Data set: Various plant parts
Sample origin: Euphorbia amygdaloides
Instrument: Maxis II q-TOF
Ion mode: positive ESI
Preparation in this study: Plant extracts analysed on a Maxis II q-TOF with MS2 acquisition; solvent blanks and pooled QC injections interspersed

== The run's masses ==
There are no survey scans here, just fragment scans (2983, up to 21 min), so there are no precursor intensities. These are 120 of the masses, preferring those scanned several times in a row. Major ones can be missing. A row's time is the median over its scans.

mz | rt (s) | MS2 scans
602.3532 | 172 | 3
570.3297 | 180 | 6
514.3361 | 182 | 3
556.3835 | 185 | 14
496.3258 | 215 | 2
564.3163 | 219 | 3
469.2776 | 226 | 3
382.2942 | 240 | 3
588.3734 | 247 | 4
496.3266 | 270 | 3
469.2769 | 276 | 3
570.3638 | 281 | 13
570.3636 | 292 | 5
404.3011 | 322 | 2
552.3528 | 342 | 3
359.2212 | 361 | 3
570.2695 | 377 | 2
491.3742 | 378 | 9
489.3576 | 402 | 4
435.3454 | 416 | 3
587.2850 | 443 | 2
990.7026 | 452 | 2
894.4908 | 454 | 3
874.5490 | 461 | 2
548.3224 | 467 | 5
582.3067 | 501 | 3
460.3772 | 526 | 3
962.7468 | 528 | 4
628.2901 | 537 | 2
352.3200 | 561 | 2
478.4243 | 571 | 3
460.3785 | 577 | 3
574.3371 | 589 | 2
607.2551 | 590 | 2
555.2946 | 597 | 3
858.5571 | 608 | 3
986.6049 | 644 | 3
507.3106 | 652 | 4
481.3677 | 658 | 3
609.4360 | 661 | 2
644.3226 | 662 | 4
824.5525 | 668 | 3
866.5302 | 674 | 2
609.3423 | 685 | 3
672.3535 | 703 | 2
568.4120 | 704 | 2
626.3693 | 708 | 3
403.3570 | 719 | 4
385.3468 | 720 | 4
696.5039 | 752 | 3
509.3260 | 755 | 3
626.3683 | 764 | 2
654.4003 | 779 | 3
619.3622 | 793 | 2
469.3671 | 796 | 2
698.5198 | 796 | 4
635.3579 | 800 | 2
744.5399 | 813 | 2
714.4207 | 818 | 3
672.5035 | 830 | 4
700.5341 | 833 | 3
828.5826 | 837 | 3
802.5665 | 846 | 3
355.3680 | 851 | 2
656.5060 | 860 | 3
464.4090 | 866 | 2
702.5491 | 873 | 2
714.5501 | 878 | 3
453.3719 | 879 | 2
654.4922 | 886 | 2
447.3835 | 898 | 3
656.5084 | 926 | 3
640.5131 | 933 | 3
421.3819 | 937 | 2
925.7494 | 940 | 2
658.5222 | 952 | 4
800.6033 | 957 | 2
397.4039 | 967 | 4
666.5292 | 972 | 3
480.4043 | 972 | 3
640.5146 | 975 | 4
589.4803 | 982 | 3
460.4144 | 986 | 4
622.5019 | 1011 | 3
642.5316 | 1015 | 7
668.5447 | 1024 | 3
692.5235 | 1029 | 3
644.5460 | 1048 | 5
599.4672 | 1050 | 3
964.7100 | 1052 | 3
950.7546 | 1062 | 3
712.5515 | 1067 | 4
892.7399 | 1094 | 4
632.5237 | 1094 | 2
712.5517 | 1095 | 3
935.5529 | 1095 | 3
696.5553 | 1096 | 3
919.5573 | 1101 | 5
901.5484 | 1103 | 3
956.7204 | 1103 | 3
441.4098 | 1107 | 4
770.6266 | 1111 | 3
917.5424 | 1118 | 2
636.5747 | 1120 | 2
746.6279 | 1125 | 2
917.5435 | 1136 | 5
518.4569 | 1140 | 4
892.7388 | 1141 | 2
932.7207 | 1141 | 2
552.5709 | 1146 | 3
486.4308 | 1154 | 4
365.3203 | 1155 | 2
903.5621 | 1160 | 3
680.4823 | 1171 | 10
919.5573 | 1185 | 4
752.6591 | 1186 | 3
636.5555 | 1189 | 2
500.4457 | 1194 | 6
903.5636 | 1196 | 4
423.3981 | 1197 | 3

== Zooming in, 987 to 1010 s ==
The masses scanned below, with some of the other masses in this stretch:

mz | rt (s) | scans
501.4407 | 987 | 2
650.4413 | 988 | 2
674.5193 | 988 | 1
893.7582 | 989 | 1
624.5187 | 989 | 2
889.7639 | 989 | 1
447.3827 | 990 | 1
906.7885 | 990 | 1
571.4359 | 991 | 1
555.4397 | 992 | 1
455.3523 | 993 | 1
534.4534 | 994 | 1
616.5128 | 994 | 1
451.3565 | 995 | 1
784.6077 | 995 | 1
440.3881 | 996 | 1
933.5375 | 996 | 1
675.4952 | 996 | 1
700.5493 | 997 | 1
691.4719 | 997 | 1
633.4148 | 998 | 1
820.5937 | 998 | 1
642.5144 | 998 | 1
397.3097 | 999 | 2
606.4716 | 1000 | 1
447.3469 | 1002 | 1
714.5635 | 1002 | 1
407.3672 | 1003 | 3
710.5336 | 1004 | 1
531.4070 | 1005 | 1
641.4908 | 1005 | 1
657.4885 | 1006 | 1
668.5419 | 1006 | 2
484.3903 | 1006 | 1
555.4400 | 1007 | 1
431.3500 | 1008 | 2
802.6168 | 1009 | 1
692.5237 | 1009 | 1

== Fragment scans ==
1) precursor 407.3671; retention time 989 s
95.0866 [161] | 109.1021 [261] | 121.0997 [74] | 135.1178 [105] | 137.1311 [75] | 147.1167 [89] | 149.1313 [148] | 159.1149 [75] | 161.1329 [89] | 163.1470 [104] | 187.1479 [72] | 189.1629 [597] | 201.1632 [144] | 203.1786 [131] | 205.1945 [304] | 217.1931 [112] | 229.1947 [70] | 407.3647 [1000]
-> The ion is C30H47+. May be an in-source fragment. Estimated probability 0.97.
Assigned peaks:
- m/z 137.1311 C10H17+
- m/z 147.1167 C11H15+
- m/z 149.1313 C11H17+
- m/z 159.1149 C12H15+
- m/z 163.1470 C12H19+
- m/z 187.1479 C14H19+
- m/z 189.1629 C14H21+
- m/z 201.1632 C15H21+
- m/z 203.1786 C15H23+
- m/z 205.1945 C15H25+
- m/z 217.1931 C16H25+
- m/z 229.1947 C17H25+
- m/z 407.3647 C30H47+ precursor

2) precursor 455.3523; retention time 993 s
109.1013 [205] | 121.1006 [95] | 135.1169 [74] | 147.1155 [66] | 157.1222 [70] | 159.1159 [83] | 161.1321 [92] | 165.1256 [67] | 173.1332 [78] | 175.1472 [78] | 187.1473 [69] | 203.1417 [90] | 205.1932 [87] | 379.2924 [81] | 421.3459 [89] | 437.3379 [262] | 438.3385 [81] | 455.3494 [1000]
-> The ion is C30H47O3+. Estimated probability 0.95.
Assigned peaks:
- m/z 109.1013 C8H13+
- m/z 135.1169 C10H15+
- m/z 147.1155 C11H15+
- m/z 157.1222 C9H17O2+
- m/z 159.1159 C12H15+
- m/z 165.1256 C11H17O+
- m/z 175.1472 C13H19+
- m/z 187.1473 C14H19+
- m/z 203.1417 C14H19O+
- m/z 205.1932 C15H25+
- m/z 437.3379 C30H45O2+
- m/z 455.3494 C30H47O3+ precursor

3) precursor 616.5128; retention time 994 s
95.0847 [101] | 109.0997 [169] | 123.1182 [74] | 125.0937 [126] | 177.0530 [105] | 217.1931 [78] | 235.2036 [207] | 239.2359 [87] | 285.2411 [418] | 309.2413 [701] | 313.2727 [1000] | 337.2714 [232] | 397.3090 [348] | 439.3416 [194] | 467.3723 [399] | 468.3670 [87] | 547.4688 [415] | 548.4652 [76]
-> Best ion formula, uncertain: C35H70NO7+.
Assigned peaks:
- m/z 95.0847 C7H11+
- m/z 109.0997 C8H13+
- m/z 177.0530 C10H9O3+
- m/z 217.1931 C16H25+
- m/z 235.2036 C16H27O+
- m/z 239.2359 C16H31O+
- m/z 285.2411 C17H33O3+
- m/z 309.2413 C19H33O3+
- m/z 313.2727 C19H37O3+
- m/z 337.2714 C21H37O3+
- m/z 548.4652 C34H62NO4+

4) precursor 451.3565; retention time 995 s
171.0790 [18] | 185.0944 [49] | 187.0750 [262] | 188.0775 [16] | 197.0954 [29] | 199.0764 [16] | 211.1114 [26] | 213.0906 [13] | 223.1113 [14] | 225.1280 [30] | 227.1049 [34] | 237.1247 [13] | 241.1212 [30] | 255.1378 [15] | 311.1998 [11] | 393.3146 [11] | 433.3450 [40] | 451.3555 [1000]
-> [M+H]+ of C31H46O2; a weak lead is Phylloquinone, CC(=CCC1=C(C)C(=O)c2ccccc2C1=O)CCCC(C)CCCC(C)CCCC(C)C or something close to it. Estimated probability 0.60. Likely class: Prenol lipids.
Assigned peaks:
- m/z 171.0790 C12H11O+
- m/z 185.0944 C13H13O+
- m/z 187.0750 C12H11O2+
- m/z 197.0954 C14H13O+
- m/z 211.1114 C15H15O+
- m/z 213.0906 C14H13O2+
- m/z 223.1113 C16H15O+
- m/z 227.1049 C15H15O2+
- m/z 241.1212 C16H17O2+
- m/z 255.1378 C17H19O2+
- m/z 311.1998 C21H27O2+
- m/z 393.3146 C28H41O+
- m/z 433.3450 C31H45O+
- m/z 451.3555 C31H47O2+ precursor
Possible structures (probability):
- Phylloquinone, CC(=CCC1=C(C)C(=O)c2ccccc2C1=O)CCCC(C)CCCC(C)CCCC(C)C as [M+H]+ (24%)
- Cc1c2c(c3ccccc3c1O)OC(C)(CCCC(C)CCCC(C)CCCC(C)C)C=C2 as [M+H]+ (12%)
- 2-Hydroxy-vitamin K, CC(=CCC1C(=O)c2ccccc2C(=O)C1(C)O)CCCC(C)CCCC(C)CCCC(C)C as [M+H-H2O]+ (4%)
- 3-hydroxy-2-methyl-3-phytyl-2,3-dihydro-1,4-naphthoquinone, CC(=CCC1(O)C(=O)c2ccccc2C(=O)C1C)CCCC(C)CCCC(C)CCCC(C)C as [M+H-H2O]+ (3%)
- other (57%)

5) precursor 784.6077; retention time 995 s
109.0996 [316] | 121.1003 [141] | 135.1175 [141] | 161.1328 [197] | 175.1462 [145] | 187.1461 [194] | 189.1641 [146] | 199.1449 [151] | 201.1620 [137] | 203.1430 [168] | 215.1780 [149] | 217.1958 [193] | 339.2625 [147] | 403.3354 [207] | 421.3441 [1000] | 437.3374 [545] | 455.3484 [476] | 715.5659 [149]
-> C48H82NO7+; most likely C48H78O7 as [M+NH4]+. No structure assigned. Estimated probability 0.71.
Assigned peaks:
- m/z 109.0996 C8H13+
- m/z 175.1462 C13H19+
- m/z 187.1461 C14H19+
- m/z 201.1620 C15H21+
- m/z 215.1780 C16H23+
- m/z 403.3354 C30H43+
- m/z 421.3441 C30H45O+
- m/z 437.3374 C30H45O2+
- m/z 455.3484 C30H47O3+
Possible structures for C48H78O7 [M+NH4]+ (probability):
- CC(CCC(=O)OC1CCC2(C)C(C1)CC(O)C1C2CCC2(C)C(C(C)CCC(=O)O)CCC12)C1CCC2C3C(O)CC4CC(O)CCC4(C)C3CCC12C (15%)
- CC(CCC(=O)OC1CC2CC(O)CCC2(C)C2CCC3(C)C(C(C)CCC(=O)O)CCC3C12)C1CCC2C3C(O)CC4CC(O)CCC4(C)C3CCC12C (6%)
- CC(CCC(=O)OC1CCC2(C)C(CCC3C2CC(O)C2(C)C(C(C)CCC(=O)O)CCC32)C1)C1CCC2C3CCC4CC(O)CCC4(C)C3CC(O)C12C (6%)
- CC(CCC(=O)OC1CCC2(C)C(CCC3C2CC(O)C2(C)C(C(C)CCC(=O)O)CCC32)C1)C1CCC2C3C(O)CC4CC(O)CCC4(C)C3CCC12C (6%)
- CC(CCC(=O)O)C1CCC2C3C(O)CC4CC(OC(=O)CCC(C)C5CCC6C7CCC8CC(O)CCC8(C)C7CC(O)C56C)CCC4(C)C3CCC12C (5%)
- other (62%)

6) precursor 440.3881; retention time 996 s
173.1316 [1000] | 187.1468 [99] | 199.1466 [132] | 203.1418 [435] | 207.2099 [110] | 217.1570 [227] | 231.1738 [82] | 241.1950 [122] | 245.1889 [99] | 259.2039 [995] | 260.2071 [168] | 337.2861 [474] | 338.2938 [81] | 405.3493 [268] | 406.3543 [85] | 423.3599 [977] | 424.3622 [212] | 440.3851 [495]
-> Best ion formula, uncertain: C30H50NO+. Estimated probability 0.50.
Assigned peaks:
- m/z 173.1316 C13H17+
- m/z 187.1468 C14H19+
- m/z 199.1466 C15H19+
- m/z 203.1418 C14H19O+
- m/z 207.2099 C15H27+
- m/z 217.1570 C15H21O+
- m/z 231.1738 C16H23O+
- m/z 245.1889 C17H25O+
- m/z 259.2039 C18H27O+
- m/z 337.2861 C25H37+
- m/z 405.3493 C30H45+
- m/z 423.3599 C30H47O+
- m/z 440.3851 C30H50NO+ precursor

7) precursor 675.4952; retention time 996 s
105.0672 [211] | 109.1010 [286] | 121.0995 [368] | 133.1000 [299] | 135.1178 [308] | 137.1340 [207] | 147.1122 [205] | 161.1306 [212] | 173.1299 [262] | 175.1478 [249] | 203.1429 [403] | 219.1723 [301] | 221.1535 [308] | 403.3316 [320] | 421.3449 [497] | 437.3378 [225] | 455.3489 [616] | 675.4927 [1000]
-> Fragments with one fitting formula: 147.1122 C6H15N2O2+, 109.1010 C8H13+. Formula: undetermined. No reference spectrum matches.

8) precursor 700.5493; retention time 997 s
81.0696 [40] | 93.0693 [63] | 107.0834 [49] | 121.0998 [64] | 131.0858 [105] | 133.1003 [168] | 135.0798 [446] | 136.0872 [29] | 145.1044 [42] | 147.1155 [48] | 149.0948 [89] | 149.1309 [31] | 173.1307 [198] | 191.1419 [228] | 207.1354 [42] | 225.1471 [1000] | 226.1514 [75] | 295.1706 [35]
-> Best ion formula, uncertain: C43H74NO6+. Estimated probability 0.64.
Assigned peaks:
- m/z 93.0693 C7H9+
- m/z 131.0858 C10H11+
- m/z 135.0798 C9H11O+
- m/z 147.1155 C11H15+
- m/z 149.0948 C10H13O+
- m/z 173.1307 C13H17+
- m/z 191.1419 C13H19O+
- m/z 225.1471 C13H21O3+

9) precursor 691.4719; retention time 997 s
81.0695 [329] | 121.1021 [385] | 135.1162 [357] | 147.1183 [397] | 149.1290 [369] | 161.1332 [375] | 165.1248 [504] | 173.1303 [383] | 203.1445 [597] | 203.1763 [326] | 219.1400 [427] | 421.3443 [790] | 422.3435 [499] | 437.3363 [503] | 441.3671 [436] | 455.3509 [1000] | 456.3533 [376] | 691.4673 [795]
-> Fragments with one fitting formula: 135.1162 C10H15+, 81.0695 C6H9+. Formula: undetermined. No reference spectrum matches.

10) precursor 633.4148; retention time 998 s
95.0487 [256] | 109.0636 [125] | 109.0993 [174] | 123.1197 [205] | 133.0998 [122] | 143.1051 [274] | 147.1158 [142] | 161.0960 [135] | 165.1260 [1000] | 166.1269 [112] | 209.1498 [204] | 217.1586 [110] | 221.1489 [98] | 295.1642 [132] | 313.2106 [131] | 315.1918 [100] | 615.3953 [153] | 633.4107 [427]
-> Best ion formula, uncertain: C40H57O6+. Estimated probability 0.81.
Assigned peaks:
- m/z 95.0487 C6H7O+
- m/z 109.0636 C7H9O+
- m/z 143.1051 C8H15O2+
- m/z 147.1158 C11H15+
- m/z 161.0960 C11H13O+
- m/z 165.1260 C11H17O+
- m/z 217.1586 C15H21O+
- m/z 633.4107 C40H57O6+ precursor

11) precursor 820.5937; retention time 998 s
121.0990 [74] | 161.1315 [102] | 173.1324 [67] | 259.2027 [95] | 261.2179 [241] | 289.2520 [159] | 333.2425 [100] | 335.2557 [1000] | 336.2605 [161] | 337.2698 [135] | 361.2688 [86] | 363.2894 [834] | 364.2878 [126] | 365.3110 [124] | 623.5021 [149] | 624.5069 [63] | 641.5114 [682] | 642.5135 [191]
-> Precursor ion composition C47H82NO10+; no structure assigned.
Assigned peaks:
- m/z 173.1324 C13H17+
- m/z 289.2520 C20H33O+
- m/z 333.2425 C24H31N+•
- m/z 335.2557 C21H35O3+
- m/z 363.2894 C26H37N+•
- m/z 641.5114 C41H69O5+

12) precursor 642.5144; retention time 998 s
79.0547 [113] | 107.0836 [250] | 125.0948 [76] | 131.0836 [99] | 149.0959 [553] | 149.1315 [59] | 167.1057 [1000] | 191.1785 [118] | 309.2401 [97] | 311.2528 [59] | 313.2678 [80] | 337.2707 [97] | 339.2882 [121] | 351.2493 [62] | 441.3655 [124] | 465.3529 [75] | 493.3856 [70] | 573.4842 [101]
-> Best ion formula, uncertain: C41H69O5+. The selected precursor is its M+1 isotope peak. Estimated probability 0.51.

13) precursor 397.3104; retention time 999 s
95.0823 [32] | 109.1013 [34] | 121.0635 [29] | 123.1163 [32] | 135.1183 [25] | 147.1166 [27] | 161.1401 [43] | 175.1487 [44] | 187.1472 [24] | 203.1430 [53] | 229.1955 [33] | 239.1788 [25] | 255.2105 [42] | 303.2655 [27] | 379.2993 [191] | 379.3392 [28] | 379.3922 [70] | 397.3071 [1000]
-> Best ion formula, uncertain: C27H41O2+.

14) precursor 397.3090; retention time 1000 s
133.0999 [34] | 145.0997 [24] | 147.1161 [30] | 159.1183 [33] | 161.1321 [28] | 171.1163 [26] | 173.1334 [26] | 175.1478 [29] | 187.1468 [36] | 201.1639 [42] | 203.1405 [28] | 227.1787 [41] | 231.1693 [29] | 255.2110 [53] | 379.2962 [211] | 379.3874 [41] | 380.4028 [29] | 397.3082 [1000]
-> The ion is C27H41O2+. Estimated probability 0.95.
Assigned peaks:
- m/z 145.0997 C11H13+
- m/z 147.1161 C11H15+
- m/z 171.1163 C13H15+
- m/z 175.1478 C13H19+
- m/z 187.1468 C14H19+
- m/z 227.1787 C17H23+
- m/z 379.2962 C27H39O+
- m/z 397.3082 C27H41O2+ precursor

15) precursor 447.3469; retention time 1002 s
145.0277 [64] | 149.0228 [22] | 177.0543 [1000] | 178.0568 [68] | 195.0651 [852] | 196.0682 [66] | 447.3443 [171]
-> C28H47O4+; most likely C28H46O4 as [M+H]+. No structure assigned. This scan alone may not settle the call. Estimated probability 0.83.
Assigned peaks:
- m/z 145.0277 C9H5O2+
- m/z 177.0543 C10H9O3+
- m/z 195.0651 C10H11O4+
- m/z 447.3443 C28H47O4+ precursor
Possible structures for C28H46O4 [M+H]+ (probability):
- CC(CCC(=O)OCC=CCO)C1CCC2C3CCC4CC(O)CCC4(C)C3CCC12C (7%)
- CC(CC(=O)OCC(C)(C)C)C1CCC2C3C(O)CC4CC(=O)CCC4(C)C3CCC12C (4%)
- Didecyl phthalate, CCCCCCCCCCOC(=O)c1ccccc1C(=O)OCCCCCCCCCC (3%)
- other (86%)

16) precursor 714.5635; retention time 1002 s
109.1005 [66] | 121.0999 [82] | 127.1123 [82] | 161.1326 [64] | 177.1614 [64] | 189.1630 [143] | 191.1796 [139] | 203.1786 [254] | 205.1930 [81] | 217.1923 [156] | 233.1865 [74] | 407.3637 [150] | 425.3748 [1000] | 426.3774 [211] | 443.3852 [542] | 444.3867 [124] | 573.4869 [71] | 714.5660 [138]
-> Best ion formula, uncertain: C44H76NO6+. Estimated probability 0.57.
Assigned peaks:
- m/z 109.1005 C8H13+
- m/z 189.1630 C14H21+
- m/z 203.1786 C15H23+
- m/z 205.1930 C15H25+
- m/z 407.3637 C30H47+
- m/z 425.3748 C30H49O+
- m/z 443.3852 C30H51O2+
- m/z 573.4869 C37H65O4+
- m/z 714.5660 C44H76NO6+ precursor

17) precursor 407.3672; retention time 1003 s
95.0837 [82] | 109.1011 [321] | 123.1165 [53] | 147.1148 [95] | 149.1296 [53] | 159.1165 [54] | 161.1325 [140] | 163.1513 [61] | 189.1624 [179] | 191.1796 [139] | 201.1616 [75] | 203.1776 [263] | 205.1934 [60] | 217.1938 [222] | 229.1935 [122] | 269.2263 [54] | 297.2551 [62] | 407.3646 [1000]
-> The ion is C30H47+. Estimated probability 0.96.
Assigned peaks:
- m/z 109.1011 C8H13+
- m/z 123.1165 C9H15+
- m/z 159.1165 C12H15+
- m/z 189.1624 C14H21+
- m/z 203.1776 C15H23+
- m/z 205.1934 C15H25+
- m/z 217.1938 C16H25+
- m/z 229.1935 C17H25+
- m/z 297.2551 C22H33+
- m/z 407.3646 C30H47+ precursor
Possible structures for C30H50O2 [M+H-2H2O]+ (probability):
- Betulin, C=C(C)C1CCC2(CO)CCC3(C)C(CCC4C5(C)CCC(O)C(C)(C)C5CCC43C)C12 (13%)
- other (87%)

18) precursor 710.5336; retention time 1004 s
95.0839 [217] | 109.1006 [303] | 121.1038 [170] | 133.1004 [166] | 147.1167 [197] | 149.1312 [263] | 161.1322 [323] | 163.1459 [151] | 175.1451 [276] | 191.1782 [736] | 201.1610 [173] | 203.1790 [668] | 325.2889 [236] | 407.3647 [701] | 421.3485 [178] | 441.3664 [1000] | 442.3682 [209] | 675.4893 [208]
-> Best ion formula, uncertain: C44H72NO6+. Estimated probability 0.75.
Assigned peaks:
- m/z 109.1006 C8H13+
- m/z 147.1167 C11H15+
- m/z 149.1312 C11H17+
- m/z 191.1782 C14H23+
- m/z 203.1790 C15H23+
- m/z 407.3647 C30H47+
- m/z 421.3485 C23H49O6+

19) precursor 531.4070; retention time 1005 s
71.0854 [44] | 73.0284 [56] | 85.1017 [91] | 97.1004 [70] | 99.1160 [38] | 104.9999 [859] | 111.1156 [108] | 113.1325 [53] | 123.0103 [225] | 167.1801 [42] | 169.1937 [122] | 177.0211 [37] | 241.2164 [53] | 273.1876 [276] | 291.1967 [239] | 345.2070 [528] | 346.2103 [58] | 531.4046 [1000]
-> Level 2: C30H58O5S | [M+H]+ | CCCCCCCCCCCCOC(=O)CCSCCC(=O)OCCCCCCC(O)CCCCC Branching and double-bond position are not determined by this spectrum. (Organic acids and derivatives / Carboxylic acids and derivatives).
Assigned peaks:
- m/z 71.0854 C5H11+
- m/z 73.0284 C3H5O2+
- m/z 97.1004 C7H13+
- m/z 99.1160 C7H15+
- m/z 104.9999 C3H5O2S+
- m/z 111.1156 C8H15+
- m/z 113.1325 C8H17+
- m/z 123.0103 C3H7O3S+
- m/z 169.1937 C12H25+
- m/z 177.0211 C6H9O4S+
- m/z 273.1876 C15H29O2S+
- m/z 291.1967 C15H31O3S+
- m/z 345.2070 C18H33O4S+
- m/z 531.4046 C30H59O5S+ precursor

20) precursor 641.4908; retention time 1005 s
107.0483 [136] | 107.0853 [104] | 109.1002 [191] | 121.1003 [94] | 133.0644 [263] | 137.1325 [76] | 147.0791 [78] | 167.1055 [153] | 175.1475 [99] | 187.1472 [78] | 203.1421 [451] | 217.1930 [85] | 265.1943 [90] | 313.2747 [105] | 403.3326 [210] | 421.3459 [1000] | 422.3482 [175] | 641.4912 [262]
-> Fragments with one fitting formula: 137.1325 C10H17+, 109.1002 C8H13+, 107.0853 C8H11+. Formula: undetermined. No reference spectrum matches.

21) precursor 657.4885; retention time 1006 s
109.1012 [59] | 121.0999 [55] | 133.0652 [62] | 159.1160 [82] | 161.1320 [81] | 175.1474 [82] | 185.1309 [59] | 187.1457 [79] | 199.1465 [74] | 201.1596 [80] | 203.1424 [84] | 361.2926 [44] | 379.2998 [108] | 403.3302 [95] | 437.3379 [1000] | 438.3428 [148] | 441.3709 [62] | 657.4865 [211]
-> Fragments with one fitting formula: 159.1160 C12H15+, 109.1012 C8H13+. Formula: undetermined. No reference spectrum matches.

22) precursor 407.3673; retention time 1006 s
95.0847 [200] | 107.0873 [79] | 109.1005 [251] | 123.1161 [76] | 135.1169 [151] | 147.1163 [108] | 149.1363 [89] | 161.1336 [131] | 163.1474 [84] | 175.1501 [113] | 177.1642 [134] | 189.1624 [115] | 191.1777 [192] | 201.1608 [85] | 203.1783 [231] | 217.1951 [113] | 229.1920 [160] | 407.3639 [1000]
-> C30H47+; most likely C30H50O2 as [M+H-2H2O]+. No structure assigned. This scan alone may not settle the call. Estimated probability 0.73.
Assigned peaks:
- m/z 95.0847 C7H11+
- m/z 109.1005 C8H13+
- m/z 123.1161 C9H15+
- m/z 135.1169 C10H15+
- m/z 147.1163 C11H15+
- m/z 163.1474 C12H19+
- m/z 189.1624 C14H21+
- m/z 191.1777 C14H23+
- m/z 203.1783 C15H23+
- m/z 407.3639 C30H47+ precursor

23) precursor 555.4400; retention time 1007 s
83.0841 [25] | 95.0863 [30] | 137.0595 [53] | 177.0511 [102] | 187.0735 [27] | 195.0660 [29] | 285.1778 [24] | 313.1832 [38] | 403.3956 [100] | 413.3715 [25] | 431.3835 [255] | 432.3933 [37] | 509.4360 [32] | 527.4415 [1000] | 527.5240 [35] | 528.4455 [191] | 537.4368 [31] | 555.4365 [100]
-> Precursor loses CO to 527.4415. Fragments with one fitting formula: 137.0595 C8H9O2+. Formula: undetermined. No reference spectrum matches.

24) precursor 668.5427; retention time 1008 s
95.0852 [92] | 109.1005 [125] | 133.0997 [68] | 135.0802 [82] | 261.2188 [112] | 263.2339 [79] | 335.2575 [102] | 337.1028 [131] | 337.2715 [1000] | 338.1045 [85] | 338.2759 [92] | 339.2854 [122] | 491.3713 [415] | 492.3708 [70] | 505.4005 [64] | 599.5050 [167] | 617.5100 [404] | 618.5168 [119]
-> Best ion formula, uncertain: C39H74NO7+.

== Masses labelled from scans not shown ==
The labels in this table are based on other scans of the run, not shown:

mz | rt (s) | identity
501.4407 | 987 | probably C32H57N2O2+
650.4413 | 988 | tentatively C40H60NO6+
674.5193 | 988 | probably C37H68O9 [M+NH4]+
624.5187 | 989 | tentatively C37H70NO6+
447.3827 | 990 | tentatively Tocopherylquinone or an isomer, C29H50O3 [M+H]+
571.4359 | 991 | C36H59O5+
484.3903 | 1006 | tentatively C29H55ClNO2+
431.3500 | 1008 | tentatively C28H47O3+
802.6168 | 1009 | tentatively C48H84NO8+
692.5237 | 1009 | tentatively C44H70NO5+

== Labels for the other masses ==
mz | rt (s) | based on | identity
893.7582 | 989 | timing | probably [2M+H]+ of the molecule that gives 447.3827 (tentatively Tocopherylquinone or an isomer)
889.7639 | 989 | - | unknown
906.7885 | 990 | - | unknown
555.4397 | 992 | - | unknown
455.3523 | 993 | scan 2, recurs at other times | C30H47O3+ (perhaps background, or a peak's tail)
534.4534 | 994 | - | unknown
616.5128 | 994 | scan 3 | tentatively C35H70NO7+
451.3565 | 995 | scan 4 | tentatively Phylloquinone or an isomer, C31H46O2 [M+H]+
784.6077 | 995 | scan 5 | probably C48H78O7 [M+NH4]+
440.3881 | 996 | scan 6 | tentatively C30H50NO+
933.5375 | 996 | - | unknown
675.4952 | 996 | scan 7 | unknown
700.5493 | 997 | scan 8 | tentatively C43H74NO6+
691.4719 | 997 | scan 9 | unknown
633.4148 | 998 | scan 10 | tentatively C40H57O6+
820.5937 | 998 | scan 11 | C47H82NO10+
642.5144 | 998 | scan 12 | perhaps an isotope peak of C41H69O5+
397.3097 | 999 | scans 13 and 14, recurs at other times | tentatively C27H41O2+ (perhaps background, or a peak's tail)
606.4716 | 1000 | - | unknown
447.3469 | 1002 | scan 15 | probably C28H46O4 [M+H]+
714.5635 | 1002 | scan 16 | tentatively C44H76NO6+
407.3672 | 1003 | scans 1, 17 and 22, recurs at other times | probably C30H50O2 [M+H-2H2O]+ (perhaps background, or a peak's tail)
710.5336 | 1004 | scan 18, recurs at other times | tentatively C44H72NO6+ (perhaps background, or a peak's tail)
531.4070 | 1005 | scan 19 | putatively CCCCCCCCCCCCOC(=O)CCSCCC(=O)OCCCCCCC(O)CCCCC or an isomer, C30H58O5S [M+H]+, usually a lab contaminant
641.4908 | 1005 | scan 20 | unknown
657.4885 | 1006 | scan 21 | unknown
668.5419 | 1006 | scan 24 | tentatively C39H74NO7+
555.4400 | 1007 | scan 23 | unknown

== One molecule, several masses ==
- At 990 s, 2 masses probably come from one molecule, tentatively Tocopherylquinone or an isomer (C29H50O3): 447.3827 [M+H]+ and 893.7582 [2M+H]+.